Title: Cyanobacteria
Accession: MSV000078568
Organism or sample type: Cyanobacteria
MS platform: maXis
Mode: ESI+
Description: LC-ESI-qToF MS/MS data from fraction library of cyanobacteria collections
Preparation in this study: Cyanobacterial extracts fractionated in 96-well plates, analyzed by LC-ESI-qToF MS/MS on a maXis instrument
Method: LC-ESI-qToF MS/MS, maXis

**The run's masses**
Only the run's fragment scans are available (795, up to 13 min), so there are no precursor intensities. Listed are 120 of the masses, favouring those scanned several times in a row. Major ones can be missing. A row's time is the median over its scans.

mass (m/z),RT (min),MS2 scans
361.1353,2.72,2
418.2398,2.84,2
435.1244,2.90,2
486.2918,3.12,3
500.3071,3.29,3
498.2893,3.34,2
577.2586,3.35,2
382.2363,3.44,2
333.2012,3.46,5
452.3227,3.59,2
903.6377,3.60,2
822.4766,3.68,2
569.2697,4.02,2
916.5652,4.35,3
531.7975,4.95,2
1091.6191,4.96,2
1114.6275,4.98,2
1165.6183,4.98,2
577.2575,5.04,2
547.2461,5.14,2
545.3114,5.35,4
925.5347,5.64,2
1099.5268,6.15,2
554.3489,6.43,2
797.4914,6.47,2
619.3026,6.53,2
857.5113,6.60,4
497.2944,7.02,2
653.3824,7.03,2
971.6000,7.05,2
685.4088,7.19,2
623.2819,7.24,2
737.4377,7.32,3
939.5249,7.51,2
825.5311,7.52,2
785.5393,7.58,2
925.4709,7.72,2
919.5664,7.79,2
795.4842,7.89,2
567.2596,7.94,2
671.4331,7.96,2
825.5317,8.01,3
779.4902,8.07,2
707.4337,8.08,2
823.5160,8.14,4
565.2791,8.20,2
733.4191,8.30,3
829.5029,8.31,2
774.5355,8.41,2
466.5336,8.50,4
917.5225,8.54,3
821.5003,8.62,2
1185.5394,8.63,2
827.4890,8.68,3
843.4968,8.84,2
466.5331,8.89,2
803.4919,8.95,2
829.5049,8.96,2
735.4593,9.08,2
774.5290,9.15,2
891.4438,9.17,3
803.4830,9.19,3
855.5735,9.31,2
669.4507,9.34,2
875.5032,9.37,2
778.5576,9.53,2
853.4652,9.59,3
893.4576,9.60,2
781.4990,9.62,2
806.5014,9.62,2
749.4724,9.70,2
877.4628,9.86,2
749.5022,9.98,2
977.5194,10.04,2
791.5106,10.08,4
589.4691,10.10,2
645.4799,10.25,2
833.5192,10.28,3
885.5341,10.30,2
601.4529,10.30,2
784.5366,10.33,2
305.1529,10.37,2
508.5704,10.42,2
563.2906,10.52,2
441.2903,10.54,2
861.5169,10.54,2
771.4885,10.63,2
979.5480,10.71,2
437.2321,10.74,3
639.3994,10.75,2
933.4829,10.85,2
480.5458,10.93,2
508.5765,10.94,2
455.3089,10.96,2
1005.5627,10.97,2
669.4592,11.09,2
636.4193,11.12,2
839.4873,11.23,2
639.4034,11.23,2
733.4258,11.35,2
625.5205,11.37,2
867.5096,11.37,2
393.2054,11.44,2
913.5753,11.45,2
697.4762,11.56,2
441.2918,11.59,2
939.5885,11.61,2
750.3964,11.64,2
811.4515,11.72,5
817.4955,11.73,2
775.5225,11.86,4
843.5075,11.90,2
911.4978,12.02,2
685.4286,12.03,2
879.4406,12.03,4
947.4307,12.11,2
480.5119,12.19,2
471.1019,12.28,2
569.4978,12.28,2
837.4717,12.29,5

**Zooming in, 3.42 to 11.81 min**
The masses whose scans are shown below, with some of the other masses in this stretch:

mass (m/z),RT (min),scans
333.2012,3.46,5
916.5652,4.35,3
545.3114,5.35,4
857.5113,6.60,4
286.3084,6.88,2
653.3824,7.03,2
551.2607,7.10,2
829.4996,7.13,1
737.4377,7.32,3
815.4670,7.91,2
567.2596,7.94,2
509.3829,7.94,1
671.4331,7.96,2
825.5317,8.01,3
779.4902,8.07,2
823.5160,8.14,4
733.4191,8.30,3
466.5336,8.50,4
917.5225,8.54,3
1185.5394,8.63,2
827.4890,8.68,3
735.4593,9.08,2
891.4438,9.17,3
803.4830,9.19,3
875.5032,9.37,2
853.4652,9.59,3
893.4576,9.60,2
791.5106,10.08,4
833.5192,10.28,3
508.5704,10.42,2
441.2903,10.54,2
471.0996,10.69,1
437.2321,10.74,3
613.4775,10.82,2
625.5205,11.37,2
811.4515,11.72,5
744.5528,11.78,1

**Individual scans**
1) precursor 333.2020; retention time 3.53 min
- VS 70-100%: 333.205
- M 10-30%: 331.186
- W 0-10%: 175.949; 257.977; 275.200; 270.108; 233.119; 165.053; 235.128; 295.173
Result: Best ion formula, uncertain: C18H30NaO4+. This ion alone may not settle the call.

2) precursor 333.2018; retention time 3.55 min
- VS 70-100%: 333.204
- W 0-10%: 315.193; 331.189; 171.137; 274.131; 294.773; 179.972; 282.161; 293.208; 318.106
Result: Best ion formula, uncertain: C18H30NaO4+. This ion alone may not settle the call.

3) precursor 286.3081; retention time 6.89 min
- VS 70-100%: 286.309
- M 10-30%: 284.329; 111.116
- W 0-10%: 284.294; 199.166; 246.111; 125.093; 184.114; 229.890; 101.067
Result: Best ion formula, uncertain: C18H40NO+. This scan alone may not settle the call.

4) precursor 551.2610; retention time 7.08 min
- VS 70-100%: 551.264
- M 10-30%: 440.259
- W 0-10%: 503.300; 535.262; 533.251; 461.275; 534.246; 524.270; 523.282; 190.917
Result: Best ion formula, uncertain: C30H40NaO8+.

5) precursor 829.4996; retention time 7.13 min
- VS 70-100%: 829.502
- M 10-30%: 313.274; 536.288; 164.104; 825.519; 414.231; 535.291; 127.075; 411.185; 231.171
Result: Best ion formula, uncertain: C44H70N5O8S+. What was isolated is the M+1 isotope of that ion. (p = 0.56)

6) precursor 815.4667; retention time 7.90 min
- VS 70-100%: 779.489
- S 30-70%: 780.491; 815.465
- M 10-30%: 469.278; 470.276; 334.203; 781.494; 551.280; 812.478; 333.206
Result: Best ion formula, uncertain: C44H64N4NaO9+. This ion alone may not settle the call. Much of the strong signal is not assigned to this ion.

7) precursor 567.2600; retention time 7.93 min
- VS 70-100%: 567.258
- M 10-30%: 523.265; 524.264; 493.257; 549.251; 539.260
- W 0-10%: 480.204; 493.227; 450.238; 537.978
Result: Ion C33H35N4O5+, likely [M+H]+ of C33H34N4O5; structure open. This scan alone may not settle the call. (p = 0.82).
Assigned peaks: m/z 493.227 C30H29N4O3+ loss of C3H6O2; m/z 493.257 C31H33N4O2+ loss of C2H2O3; m/z 523.265 C32H35N4O3+ loss of CO2; m/z 539.260 C32H35N4O4+ loss of CO; m/z 549.251 C33H33N4O4+ loss of H2O; m/z 567.258 precursor

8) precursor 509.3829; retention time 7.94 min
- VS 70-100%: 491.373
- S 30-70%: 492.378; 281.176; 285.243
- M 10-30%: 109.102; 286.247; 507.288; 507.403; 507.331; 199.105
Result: Best ion formula, uncertain: C30H53O6+. (p = 0.63).
Assigned peaks: m/z 109.102 C8H13+; m/z 281.176 C16H25O4+; m/z 285.243 C17H33O3+; m/z 491.373 C30H51O5+ loss of H2O

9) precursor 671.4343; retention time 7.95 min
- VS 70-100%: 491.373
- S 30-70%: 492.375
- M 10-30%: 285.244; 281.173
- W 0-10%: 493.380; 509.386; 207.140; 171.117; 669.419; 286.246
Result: Best ion formula, uncertain: C36H63O11+. (p = 0.51).
Assigned peaks: m/z 171.117 C13H15+; m/z 207.140 C13H19O2+; m/z 281.173 C16H25O4+; m/z 285.244 C17H33O3+; m/z 491.373 C30H51O5+; m/z 509.386 C30H53O6+

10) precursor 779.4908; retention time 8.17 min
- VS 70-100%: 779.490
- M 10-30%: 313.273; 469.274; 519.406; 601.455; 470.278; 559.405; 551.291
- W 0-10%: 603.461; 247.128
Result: Best ion formula, uncertain: C38H76KO13+. This ion alone may not settle the call.

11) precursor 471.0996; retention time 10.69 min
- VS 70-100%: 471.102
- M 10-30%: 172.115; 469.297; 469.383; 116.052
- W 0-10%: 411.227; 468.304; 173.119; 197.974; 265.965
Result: Likely inorganic or metal-containing ion. This scan alone may not settle the call. (p = 0.64)

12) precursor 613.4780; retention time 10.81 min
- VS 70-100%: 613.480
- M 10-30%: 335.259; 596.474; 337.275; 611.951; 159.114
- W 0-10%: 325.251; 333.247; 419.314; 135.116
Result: Best ion formula, uncertain: C39H65O5+.
Assigned peaks: m/z 135.116 C10H15+; m/z 325.251 C23H33O+; m/z 335.259 C21H35O3+; m/z 337.275 C21H37O3+; m/z 419.314 C26H43O4+; m/z 613.480 precursor

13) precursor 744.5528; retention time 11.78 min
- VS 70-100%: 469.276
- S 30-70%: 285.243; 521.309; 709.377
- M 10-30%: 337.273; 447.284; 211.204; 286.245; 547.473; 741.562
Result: Best ion formula, uncertain: C41H79NO8P+. (p = 0.58).
Assigned peaks: m/z 211.204 C14H27O+; m/z 285.243 C17H33O3+; m/z 337.273 C21H37O3+; m/z 447.284 C23H44O6P+; m/z 547.473 C35H63O4+

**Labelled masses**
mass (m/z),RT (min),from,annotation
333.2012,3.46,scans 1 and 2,tentatively C18H30NaO4+
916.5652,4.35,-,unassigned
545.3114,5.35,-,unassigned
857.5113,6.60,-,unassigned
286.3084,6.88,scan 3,tentatively C18H40NO+
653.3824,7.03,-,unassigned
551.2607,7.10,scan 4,tentatively C30H40NaO8+
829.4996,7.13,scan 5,perhaps an isotope peak of C44H70N5O8S+
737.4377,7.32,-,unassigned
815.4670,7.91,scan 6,tentatively C44H64N4NaO9+ (the spectrum may be mixed)
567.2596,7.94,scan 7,probably C33H34N4O5 [M+H]+
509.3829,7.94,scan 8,tentatively C30H53O6+
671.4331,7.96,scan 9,tentatively C36H63O11+
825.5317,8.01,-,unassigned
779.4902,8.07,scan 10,tentatively C38H76KO13+
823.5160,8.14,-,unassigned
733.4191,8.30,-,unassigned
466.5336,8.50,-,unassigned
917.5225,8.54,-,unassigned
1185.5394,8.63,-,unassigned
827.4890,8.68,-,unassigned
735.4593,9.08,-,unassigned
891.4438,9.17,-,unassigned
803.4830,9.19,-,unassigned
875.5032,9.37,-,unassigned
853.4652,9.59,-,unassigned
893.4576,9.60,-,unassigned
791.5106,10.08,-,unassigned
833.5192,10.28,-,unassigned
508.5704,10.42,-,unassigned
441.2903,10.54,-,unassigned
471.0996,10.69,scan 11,probably an inorganic or metal-containing ion
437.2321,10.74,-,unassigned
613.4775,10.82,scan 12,tentatively C39H65O5+
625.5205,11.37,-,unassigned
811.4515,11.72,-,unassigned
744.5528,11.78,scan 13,tentatively C41H79NO8P+